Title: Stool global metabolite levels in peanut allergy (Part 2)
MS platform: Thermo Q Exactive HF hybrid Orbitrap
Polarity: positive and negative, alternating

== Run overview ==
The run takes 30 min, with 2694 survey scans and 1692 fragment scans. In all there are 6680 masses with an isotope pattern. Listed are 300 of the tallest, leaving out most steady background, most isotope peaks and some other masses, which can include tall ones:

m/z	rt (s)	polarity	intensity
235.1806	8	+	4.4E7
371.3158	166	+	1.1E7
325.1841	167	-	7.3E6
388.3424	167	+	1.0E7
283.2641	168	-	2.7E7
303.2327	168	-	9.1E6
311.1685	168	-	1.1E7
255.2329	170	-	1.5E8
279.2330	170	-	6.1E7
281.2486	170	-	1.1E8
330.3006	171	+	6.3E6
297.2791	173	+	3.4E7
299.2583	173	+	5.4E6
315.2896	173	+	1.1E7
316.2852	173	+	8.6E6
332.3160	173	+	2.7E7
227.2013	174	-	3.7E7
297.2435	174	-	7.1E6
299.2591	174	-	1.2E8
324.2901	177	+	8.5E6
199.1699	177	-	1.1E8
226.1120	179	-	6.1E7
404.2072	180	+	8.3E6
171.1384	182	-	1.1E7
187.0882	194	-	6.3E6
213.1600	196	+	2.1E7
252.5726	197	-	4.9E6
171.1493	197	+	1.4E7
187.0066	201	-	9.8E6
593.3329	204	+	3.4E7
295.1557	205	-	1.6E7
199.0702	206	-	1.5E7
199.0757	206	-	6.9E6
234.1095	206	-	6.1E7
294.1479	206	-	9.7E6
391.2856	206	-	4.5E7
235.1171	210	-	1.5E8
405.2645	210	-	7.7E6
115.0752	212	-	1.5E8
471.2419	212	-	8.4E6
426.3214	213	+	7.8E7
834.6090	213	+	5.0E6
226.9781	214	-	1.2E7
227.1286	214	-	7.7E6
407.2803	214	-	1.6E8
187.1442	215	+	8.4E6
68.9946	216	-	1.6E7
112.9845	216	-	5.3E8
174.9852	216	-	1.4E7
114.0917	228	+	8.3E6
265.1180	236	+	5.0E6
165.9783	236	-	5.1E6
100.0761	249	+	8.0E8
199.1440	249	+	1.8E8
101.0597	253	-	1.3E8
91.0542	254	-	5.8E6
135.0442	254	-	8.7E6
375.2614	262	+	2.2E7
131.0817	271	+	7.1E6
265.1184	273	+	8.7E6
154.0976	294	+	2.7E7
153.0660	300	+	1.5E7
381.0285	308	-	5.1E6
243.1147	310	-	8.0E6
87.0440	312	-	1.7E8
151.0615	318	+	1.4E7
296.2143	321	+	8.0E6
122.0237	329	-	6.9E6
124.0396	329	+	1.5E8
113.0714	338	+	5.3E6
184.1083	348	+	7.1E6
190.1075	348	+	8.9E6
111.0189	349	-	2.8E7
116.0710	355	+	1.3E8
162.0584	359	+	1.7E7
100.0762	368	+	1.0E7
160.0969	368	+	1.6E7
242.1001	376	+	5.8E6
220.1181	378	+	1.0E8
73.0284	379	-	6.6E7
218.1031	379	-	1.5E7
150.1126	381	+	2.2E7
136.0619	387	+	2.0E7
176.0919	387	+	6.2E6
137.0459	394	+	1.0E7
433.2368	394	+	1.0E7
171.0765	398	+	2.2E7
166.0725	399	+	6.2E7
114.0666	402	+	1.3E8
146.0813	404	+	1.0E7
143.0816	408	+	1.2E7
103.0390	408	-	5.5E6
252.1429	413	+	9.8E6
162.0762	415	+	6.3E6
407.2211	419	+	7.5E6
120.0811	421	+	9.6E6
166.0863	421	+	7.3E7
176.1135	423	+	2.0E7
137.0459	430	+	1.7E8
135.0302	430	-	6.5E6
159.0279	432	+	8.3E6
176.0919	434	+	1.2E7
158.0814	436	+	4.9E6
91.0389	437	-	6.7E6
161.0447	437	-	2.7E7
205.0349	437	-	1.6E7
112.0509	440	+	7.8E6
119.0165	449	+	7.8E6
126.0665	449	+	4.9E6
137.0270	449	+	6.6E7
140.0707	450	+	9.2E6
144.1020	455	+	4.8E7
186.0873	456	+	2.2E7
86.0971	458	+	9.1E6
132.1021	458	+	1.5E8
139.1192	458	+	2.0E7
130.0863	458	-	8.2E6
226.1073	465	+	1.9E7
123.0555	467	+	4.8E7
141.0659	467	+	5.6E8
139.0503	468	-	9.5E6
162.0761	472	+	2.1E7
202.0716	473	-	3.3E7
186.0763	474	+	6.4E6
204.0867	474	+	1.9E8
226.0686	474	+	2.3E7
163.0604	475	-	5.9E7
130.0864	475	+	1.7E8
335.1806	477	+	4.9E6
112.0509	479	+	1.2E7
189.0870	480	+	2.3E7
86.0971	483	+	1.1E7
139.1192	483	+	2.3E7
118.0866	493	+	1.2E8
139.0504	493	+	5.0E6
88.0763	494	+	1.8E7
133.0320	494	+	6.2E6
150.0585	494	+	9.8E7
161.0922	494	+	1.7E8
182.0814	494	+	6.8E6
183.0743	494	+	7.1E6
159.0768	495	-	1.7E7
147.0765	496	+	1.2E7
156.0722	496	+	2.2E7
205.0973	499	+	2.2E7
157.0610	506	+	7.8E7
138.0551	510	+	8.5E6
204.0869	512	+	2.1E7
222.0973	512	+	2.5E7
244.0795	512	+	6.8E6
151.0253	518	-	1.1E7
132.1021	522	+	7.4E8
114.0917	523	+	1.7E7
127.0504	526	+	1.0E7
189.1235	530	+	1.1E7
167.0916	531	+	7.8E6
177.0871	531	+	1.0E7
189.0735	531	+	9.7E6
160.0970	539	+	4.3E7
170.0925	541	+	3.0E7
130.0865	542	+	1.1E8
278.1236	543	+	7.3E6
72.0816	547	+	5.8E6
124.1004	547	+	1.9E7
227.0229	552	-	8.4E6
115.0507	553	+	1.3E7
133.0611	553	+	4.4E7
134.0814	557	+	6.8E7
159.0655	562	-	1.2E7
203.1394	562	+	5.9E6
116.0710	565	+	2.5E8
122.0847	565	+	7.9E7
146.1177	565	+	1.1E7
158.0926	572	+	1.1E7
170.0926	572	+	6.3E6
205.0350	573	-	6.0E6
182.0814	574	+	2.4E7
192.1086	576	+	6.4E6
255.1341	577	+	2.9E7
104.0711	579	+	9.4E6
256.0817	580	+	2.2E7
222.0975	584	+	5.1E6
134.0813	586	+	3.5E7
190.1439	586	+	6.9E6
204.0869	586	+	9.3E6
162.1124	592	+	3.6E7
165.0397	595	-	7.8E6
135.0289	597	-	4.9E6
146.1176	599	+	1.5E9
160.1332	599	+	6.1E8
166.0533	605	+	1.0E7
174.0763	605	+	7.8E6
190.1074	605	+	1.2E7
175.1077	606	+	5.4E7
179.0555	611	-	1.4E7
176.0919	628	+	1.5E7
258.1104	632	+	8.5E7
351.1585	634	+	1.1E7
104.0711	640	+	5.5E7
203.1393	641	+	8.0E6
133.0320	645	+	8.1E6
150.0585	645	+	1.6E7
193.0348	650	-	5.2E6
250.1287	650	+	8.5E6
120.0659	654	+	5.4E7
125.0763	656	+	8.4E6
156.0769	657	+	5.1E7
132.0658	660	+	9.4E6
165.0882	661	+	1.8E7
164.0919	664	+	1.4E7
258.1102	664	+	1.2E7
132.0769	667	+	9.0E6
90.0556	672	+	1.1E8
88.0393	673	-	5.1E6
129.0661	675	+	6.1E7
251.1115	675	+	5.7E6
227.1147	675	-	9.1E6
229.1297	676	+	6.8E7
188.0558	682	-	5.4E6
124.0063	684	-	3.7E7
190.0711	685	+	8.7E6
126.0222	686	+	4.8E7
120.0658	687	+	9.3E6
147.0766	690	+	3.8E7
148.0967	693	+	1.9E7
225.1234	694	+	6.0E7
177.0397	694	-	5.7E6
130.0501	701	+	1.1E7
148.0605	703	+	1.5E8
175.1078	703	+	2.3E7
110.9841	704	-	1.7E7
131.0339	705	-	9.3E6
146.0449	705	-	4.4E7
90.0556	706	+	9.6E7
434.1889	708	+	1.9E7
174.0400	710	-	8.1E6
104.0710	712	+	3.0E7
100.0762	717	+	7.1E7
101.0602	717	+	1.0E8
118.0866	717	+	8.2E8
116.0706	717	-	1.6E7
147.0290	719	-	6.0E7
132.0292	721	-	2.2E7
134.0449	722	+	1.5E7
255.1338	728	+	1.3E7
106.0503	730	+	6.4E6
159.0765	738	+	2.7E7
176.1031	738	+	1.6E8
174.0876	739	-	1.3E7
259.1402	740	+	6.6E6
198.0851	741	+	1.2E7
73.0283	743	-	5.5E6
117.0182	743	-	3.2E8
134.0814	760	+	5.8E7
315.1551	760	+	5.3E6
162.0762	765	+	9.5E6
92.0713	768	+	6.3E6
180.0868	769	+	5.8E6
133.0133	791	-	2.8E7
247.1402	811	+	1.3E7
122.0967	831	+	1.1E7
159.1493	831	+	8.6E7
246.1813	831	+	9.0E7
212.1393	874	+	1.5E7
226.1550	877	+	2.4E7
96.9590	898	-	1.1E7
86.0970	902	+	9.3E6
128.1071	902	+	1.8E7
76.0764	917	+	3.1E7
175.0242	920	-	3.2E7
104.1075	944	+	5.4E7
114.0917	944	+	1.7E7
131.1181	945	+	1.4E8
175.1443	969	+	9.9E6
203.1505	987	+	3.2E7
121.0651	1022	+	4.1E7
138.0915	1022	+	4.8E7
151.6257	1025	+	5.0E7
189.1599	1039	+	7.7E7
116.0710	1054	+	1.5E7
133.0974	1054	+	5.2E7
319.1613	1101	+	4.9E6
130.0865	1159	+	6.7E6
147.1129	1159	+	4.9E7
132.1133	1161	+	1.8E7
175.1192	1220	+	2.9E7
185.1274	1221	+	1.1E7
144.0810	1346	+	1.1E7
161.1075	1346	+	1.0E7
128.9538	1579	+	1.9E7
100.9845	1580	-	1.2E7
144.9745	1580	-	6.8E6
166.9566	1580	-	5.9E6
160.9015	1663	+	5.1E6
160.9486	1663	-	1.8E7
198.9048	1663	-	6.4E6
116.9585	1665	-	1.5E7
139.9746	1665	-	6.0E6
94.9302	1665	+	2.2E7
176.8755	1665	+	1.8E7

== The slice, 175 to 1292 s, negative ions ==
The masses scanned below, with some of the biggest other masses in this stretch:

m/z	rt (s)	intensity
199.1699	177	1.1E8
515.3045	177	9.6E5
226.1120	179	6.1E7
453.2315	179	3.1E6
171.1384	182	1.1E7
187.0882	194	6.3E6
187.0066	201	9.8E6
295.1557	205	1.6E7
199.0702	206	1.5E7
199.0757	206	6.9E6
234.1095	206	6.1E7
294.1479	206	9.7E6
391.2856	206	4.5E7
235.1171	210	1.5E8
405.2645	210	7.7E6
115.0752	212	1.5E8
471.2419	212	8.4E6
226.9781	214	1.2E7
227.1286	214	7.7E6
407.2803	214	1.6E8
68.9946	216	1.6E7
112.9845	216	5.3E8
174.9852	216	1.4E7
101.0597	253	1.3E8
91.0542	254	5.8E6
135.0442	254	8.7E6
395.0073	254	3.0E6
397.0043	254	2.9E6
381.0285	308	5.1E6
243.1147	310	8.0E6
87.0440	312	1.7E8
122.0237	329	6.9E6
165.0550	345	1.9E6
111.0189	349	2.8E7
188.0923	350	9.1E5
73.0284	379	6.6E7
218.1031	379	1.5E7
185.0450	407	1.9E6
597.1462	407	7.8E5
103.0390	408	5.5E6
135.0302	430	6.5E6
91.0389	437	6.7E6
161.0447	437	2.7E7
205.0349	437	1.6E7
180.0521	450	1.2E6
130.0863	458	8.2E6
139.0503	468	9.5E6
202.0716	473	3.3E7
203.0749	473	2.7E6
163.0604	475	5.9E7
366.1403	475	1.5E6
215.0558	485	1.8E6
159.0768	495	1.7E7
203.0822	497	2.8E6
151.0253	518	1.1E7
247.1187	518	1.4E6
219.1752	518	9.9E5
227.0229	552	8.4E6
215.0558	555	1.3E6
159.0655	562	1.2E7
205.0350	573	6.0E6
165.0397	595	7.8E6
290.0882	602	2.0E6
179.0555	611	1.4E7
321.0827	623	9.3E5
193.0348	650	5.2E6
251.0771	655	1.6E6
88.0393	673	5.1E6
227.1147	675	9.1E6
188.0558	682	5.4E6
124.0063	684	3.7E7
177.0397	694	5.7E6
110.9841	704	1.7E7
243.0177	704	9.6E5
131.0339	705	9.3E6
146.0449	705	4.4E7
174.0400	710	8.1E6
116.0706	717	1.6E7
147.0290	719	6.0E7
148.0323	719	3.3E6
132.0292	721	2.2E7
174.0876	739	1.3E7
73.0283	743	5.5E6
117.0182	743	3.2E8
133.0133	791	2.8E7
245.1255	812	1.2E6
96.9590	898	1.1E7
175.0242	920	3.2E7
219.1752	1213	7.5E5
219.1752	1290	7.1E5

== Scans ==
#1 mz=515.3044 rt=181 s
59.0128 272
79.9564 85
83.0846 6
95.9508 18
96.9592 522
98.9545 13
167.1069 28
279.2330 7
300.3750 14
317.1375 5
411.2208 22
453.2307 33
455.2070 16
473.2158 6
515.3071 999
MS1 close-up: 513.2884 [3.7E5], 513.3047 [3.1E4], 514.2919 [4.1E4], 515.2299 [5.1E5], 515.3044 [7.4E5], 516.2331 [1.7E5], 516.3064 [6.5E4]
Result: Tentative composition C27H47O7S-. A better scan would help confirm this.

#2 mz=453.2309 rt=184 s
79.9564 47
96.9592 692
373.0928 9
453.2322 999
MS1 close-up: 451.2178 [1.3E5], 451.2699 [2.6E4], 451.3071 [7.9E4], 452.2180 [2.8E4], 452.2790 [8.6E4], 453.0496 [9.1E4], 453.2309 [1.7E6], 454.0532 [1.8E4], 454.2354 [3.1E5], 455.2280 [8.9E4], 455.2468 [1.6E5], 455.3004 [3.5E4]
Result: Tentative composition C24H37O6S-. A better scan would help confirm this.

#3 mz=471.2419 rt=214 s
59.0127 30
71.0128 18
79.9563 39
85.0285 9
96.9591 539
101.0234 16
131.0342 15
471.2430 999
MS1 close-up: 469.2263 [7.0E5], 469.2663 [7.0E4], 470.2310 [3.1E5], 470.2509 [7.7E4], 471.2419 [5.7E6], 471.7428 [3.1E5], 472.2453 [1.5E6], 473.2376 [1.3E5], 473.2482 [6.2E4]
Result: Ion formula C24H39O7S-; adduct and structure open. A better scan would help confirm this.

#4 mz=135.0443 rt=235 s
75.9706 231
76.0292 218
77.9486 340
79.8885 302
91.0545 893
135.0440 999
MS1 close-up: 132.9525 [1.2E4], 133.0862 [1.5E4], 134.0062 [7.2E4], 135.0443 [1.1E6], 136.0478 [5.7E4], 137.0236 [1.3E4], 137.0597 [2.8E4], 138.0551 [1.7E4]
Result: Neutral losses: CO2 to 91.0545, C3H9N to 75.9706. No confident formula. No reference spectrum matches.

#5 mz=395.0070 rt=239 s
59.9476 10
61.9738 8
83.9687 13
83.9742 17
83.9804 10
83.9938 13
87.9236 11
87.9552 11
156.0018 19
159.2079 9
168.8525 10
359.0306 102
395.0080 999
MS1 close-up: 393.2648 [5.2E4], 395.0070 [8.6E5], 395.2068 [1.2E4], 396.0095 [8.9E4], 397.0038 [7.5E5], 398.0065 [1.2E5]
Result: Likely Sucralose, OCC1OC(OC2(CCl)OC(CCl)C(O)C2O)C(O)C(O)C1Cl or a close isomer (C12H19Cl3O8, [M-H]-). Estimated probability 0.82. Likely class: Organooxygen compounds.
Annotated peaks:
- m/z 359.0306 C12H17Cl2O8- (HCl lost)
- m/z 395.0080 precursor
Chance of each structure for C12H19Cl3O8 [M-H]-:
- Sucralose, OCC1OC(OC2(CCl)OC(CCl)C(O)C2O)C(O)C(O)C1Cl, p=45%
- OCC1OC(OC2(CCl)OC(CCl)C(Cl)C2O)C(O)C(O)C1O, p=5%
- other, p=50%

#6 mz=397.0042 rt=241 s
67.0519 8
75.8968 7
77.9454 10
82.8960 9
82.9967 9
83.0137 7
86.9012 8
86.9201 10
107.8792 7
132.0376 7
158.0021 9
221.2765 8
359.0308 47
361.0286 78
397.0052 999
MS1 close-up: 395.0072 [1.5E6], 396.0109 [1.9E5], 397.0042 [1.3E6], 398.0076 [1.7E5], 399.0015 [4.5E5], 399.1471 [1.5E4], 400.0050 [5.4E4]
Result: Tentative composition C12H18Cl3O8-. The selected precursor is its M+2 isotope peak.

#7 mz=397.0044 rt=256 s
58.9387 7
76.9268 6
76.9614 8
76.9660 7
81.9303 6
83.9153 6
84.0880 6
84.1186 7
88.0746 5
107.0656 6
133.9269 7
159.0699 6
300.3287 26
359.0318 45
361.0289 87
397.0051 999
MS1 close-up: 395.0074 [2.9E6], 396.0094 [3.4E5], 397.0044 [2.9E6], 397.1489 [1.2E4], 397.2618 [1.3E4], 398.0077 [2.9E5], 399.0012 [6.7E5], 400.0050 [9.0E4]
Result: Tentative composition C12H18Cl3O8-. The selected precursor is its M+2 isotope peak.

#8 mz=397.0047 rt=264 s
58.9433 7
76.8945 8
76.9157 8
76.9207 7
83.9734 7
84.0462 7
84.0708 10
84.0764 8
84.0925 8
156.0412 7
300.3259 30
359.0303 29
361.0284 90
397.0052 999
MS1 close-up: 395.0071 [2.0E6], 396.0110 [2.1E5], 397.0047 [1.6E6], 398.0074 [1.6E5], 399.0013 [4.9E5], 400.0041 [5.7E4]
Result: Tentative composition C12H18Cl3O8-. The selected precursor is its M+2 isotope peak.

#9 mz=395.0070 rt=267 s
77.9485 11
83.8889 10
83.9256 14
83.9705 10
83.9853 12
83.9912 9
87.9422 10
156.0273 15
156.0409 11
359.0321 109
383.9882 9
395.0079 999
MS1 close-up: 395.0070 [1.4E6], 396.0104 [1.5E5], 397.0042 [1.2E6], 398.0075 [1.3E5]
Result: Tentatively Sucralose, OCC1OC(OC2(CCl)OC(CCl)C(O)C2O)C(O)C(O)C1Cl or a related isomer (C12H19Cl3O8, [M-H]-). Estimated probability 0.62.
Annotated peaks:
- m/z 83.9853 C3O3-•
- m/z 359.0321 C12H17Cl2O8- (HCl lost)
- m/z 395.0079 precursor

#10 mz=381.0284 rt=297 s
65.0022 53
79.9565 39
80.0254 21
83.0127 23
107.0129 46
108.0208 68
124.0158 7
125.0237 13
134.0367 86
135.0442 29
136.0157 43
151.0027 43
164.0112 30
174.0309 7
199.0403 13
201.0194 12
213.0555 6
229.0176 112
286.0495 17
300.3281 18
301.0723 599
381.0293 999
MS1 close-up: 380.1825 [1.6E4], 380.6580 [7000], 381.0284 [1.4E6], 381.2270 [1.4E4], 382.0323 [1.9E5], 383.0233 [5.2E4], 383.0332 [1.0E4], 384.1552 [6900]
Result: Neutral losses: SO3 to 301.0723. Formula candidates: C10H14N4O8PS- 0.40. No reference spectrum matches.

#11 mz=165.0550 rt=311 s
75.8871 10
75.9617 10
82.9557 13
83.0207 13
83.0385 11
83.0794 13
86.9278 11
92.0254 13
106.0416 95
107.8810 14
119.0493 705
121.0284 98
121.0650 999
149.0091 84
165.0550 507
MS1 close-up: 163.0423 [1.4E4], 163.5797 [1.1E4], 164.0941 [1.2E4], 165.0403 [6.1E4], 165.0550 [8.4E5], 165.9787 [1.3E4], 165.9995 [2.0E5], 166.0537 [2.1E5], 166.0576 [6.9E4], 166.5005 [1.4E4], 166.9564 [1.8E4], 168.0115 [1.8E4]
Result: Ion formula C9H9O3-; adduct and structure open. A better scan would help confirm this.

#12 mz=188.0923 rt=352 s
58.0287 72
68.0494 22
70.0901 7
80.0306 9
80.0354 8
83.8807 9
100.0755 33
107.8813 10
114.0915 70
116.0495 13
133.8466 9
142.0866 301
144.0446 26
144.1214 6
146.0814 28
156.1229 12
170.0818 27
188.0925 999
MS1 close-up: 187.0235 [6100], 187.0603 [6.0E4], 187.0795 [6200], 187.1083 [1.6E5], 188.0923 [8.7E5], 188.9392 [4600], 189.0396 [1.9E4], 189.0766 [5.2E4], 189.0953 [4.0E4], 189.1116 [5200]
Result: Neutral losses: CH2O2 to 142.0866, C2H2O3 to 114.0915. No confident formula. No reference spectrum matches.

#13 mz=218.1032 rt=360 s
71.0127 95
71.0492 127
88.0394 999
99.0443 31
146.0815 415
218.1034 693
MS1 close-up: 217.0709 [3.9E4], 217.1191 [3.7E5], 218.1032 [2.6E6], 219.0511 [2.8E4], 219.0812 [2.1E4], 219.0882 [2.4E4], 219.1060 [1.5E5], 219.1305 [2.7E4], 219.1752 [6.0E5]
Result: Ion formula C9H16NO5-; adduct and structure open.

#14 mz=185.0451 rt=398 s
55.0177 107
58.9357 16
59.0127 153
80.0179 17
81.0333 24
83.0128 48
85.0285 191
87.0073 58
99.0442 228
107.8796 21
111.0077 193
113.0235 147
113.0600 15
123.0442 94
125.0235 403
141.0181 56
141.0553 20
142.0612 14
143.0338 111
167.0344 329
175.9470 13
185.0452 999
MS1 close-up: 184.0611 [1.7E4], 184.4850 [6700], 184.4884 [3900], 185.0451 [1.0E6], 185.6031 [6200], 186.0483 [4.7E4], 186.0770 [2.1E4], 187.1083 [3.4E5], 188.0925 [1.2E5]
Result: Tentative composition C8H9O5-. This spectrum alone may not be enough to confirm it.

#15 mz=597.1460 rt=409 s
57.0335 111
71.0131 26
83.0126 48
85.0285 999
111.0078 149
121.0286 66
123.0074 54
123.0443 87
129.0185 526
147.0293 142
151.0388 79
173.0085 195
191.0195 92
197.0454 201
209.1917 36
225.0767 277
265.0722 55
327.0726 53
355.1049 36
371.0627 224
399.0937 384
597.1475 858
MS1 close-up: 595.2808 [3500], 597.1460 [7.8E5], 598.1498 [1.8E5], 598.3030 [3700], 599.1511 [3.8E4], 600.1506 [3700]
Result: Formula candidates: C20H30N4O15P- 0.08. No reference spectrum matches.

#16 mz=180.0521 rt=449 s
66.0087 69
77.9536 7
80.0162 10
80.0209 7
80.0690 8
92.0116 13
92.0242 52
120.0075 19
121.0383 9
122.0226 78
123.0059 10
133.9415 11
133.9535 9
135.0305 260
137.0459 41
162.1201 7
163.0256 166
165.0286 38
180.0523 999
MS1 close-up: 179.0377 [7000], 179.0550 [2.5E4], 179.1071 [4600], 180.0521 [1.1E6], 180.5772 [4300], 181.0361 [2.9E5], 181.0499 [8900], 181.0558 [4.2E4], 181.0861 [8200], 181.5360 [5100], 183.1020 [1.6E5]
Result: Neutral losses: NH3 to 163.0256, HNCO to 137.0459, CH3NO to 135.0305. Formula candidates: C6H14NOS2- 0.10. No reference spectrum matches.

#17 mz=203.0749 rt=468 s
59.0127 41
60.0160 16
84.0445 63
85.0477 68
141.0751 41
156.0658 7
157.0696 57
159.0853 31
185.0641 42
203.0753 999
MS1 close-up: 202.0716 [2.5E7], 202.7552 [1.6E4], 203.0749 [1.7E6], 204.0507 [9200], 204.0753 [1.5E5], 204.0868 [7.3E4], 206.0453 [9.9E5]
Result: Neutral losses: H2O to 185.0641, CO2 to 159.0853, CH2O2 to 157.0696. No confident formula. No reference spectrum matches.

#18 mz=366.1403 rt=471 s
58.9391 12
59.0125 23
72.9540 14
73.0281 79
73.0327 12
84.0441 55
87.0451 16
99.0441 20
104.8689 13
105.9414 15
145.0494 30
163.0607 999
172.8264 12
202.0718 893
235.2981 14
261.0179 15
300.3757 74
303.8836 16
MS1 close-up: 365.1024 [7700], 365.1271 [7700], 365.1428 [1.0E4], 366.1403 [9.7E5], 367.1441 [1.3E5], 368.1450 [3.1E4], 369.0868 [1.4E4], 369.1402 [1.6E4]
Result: Tentative composition C14H24NO10-. Estimated probability 0.73.
Annotated peaks:
- m/z 163.0607 C6H11O5-
- m/z 202.0718 C8H12NO5- (C6H12O5 lost)

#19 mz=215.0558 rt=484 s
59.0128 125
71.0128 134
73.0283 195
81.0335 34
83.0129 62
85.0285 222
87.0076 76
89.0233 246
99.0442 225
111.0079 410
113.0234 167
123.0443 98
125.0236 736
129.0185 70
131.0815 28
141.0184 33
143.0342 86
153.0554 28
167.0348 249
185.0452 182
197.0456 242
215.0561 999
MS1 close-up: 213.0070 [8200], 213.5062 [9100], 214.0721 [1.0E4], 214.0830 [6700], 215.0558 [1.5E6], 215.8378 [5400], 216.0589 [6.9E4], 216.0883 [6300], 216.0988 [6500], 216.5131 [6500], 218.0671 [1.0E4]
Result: Neutral losses: H2O to 197.0456, CH2O to 185.0452. No confident formula. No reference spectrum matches.

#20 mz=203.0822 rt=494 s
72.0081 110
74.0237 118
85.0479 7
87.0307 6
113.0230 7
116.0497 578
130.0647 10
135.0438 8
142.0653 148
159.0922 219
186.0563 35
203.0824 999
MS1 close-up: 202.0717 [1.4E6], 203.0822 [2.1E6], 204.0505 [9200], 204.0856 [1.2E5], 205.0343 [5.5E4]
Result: Tentative composition C11H11N2O2-. This spectrum alone may not be enough to confirm it.

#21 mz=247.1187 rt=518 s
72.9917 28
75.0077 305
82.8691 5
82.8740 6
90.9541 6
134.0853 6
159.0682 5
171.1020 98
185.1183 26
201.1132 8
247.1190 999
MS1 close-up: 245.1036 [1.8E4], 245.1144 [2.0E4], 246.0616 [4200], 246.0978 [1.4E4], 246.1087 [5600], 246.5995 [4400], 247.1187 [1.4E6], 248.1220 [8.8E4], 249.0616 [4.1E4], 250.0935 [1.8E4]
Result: Ion formula C11H19O6-; adduct and structure open. This ion alone may not settle the call.

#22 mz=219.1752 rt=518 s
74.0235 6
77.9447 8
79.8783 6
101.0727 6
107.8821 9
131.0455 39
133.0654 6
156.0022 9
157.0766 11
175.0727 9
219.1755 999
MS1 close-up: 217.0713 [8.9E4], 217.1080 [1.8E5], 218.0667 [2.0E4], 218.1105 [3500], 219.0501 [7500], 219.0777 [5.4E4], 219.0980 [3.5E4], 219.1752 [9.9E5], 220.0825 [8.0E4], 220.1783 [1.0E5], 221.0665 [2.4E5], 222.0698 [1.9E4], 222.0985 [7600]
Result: Tentative composition C15H23O-. A better scan would help confirm this.

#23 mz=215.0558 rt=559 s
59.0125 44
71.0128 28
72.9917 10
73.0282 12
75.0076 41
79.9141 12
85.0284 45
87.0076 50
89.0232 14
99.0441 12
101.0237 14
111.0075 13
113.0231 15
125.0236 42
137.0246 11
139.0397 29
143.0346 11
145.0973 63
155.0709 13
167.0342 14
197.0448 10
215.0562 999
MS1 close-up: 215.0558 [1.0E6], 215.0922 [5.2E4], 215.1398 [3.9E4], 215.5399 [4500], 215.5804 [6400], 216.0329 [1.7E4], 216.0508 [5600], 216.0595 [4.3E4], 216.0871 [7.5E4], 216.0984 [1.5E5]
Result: Neutral losses: H2O to 197.0448. No confident formula. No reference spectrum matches.

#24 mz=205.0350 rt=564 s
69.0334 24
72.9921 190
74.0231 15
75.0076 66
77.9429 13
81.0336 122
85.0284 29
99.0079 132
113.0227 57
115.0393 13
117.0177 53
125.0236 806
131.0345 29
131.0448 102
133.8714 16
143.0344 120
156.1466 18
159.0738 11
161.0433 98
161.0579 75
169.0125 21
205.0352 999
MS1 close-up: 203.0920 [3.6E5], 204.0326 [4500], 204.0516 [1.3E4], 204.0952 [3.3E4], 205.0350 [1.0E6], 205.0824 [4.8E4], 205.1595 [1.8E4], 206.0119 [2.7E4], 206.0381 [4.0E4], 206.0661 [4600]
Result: Tentative composition C7H9O7-. This ion alone may not settle the call.

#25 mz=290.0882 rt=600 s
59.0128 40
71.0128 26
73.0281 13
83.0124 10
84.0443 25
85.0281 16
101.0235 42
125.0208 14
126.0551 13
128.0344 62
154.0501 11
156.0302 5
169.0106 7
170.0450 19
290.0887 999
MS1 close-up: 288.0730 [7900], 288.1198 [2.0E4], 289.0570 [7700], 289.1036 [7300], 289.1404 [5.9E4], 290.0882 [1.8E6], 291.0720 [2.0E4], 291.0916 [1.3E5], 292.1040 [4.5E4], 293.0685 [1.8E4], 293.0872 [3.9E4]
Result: Ion formula C11H16NO8-; adduct and structure open. A better scan would help confirm this.

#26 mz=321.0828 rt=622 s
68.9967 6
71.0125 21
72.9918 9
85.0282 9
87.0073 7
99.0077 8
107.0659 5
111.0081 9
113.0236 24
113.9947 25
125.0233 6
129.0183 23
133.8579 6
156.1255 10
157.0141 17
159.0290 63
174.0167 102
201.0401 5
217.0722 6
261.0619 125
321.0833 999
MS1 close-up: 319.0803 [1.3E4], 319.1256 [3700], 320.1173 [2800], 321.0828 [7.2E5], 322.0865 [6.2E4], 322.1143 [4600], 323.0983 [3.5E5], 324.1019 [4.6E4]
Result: Ion formula C12H17O10-; adduct and structure open. A better scan would help confirm this. Estimated probability 0.97.
Annotated peaks:
- m/z 111.0081 C5H3O3-
- m/z 157.0141 C6H5O5- (C6H12O5 lost)
- m/z 174.0167 C6H6O6-•
- m/z 201.0401 C8H9O6- (C4H8O4 lost)
- m/z 217.0722 C9H13O6- (C3H4O4 lost)
- m/z 261.0619 C10H13O8- (C2H4O2 lost)
- m/z 321.0833 precursor

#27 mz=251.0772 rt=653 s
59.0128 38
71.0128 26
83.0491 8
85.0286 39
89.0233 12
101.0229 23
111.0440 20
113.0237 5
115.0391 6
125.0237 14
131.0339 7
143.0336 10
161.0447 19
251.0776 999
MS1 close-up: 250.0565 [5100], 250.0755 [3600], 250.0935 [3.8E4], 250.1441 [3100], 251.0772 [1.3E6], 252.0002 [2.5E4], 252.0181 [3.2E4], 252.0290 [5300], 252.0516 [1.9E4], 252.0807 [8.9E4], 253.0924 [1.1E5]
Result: Tentative composition C9H15O8-. A better scan would help confirm this.

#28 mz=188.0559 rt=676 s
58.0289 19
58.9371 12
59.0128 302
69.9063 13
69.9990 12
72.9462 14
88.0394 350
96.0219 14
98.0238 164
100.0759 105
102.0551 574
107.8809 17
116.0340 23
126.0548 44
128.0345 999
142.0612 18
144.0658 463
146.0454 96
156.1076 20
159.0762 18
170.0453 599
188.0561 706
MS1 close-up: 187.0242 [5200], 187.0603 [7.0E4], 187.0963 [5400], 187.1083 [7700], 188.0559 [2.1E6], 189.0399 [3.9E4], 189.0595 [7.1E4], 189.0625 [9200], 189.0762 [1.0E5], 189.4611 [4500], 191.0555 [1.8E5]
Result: Tentative composition C7H10NO5-. A better scan would help confirm this.

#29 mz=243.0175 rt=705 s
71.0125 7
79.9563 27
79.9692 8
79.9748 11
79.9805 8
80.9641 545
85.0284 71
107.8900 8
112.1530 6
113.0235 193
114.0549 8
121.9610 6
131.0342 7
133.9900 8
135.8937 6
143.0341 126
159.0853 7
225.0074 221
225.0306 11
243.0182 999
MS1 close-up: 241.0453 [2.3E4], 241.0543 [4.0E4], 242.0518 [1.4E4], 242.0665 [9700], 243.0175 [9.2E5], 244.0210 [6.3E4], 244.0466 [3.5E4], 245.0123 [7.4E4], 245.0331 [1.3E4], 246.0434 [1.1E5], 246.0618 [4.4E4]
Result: Neutral losses: H2O to 225.0074, C6H10O5 to 80.9641. No confident formula. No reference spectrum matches.

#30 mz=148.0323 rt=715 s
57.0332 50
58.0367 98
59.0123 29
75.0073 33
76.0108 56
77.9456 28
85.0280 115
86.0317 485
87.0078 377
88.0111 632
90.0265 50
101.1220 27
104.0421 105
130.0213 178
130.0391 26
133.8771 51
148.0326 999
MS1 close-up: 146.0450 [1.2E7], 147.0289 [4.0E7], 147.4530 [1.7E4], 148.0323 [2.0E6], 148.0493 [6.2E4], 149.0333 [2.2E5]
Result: Neutral losses: H2O to 130.0213, CO2 to 104.0421, C2H4O2 to 88.0111. No confident formula. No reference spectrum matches.

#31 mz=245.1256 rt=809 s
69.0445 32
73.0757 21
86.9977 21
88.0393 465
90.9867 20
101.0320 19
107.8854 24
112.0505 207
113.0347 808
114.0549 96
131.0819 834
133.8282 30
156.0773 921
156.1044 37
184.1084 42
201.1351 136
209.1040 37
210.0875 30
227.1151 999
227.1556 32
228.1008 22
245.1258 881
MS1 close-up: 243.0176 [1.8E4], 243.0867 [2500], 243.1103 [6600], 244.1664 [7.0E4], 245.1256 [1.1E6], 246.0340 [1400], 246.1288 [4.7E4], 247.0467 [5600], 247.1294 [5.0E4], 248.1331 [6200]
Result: Neutral losses: H2O to 227.1151, CO2 to 201.1351. No confident formula. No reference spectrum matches.

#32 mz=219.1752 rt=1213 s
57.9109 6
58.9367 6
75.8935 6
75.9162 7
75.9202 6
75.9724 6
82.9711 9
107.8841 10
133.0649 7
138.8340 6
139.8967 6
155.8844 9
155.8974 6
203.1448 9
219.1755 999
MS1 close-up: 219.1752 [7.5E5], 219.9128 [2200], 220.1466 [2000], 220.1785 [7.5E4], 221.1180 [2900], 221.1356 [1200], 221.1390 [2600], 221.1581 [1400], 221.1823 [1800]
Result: Tentative composition C15H23O-. A better scan would help confirm this.

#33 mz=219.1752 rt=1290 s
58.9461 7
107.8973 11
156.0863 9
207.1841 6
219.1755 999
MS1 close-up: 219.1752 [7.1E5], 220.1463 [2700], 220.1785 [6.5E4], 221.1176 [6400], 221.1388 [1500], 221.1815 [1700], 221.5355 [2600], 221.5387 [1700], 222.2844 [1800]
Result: Tentative composition C15H23O-.

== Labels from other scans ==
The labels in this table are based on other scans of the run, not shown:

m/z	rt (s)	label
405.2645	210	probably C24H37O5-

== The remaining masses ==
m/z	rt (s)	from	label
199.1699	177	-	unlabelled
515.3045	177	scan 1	tentatively C27H47O7S-
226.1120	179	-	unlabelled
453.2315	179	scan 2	tentatively C24H37O6S-
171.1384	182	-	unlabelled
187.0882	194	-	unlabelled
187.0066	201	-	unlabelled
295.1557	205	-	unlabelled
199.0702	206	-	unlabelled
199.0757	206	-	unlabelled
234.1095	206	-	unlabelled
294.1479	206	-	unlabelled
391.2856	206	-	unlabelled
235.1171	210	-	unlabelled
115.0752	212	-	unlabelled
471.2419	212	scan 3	probably C24H39O7S-
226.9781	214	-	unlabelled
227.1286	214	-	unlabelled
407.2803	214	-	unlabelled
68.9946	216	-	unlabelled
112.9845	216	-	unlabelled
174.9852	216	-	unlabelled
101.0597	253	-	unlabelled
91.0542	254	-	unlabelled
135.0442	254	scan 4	unlabelled
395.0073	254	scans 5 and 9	likely Sucralose or an isomer, C12H19Cl3O8 [M-H]-
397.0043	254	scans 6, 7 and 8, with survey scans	probably an isotope peak of 395.0073
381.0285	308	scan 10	unlabelled
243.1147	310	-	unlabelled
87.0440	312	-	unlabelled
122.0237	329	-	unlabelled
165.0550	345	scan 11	probably C9H9O3-
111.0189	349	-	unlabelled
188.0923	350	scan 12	unlabelled
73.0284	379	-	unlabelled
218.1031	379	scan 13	probably C9H16NO5-
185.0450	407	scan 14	tentatively C8H9O5-
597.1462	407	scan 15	unlabelled
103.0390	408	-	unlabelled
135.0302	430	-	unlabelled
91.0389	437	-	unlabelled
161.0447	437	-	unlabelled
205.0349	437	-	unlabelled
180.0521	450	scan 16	unlabelled
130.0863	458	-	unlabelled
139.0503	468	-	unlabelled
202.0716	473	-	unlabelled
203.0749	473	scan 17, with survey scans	probably an isotope peak of 202.0716
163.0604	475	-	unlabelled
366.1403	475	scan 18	tentatively C14H24NO10-
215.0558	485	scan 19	unlabelled
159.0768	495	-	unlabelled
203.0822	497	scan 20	tentatively C11H11N2O2-
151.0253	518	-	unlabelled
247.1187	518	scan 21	probably C11H19O6-
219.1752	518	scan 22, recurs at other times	tentatively C15H23O- (perhaps background, or a peak's tail)
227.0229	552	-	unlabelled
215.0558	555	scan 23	unlabelled
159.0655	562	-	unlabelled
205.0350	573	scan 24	tentatively C7H9O7-
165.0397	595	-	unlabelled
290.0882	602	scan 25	probably C11H16NO8-
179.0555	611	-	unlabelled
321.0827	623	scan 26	probably C12H17O10-
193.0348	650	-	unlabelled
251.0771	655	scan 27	tentatively C9H15O8-
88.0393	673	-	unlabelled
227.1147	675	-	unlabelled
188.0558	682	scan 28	tentatively C7H10NO5-
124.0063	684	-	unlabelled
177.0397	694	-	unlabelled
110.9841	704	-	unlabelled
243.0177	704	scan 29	unlabelled
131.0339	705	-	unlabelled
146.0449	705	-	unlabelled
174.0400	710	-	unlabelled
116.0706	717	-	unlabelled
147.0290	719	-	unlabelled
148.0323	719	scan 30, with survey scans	probably an isotope peak of 147.0290
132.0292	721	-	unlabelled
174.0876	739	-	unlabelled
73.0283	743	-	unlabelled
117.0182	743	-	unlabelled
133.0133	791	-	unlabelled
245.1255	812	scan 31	unlabelled
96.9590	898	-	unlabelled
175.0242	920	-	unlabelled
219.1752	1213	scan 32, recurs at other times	tentatively C15H23O- (perhaps background, or a peak's tail)
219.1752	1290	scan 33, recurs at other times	tentatively C15H23O- (perhaps background, or a peak's tail)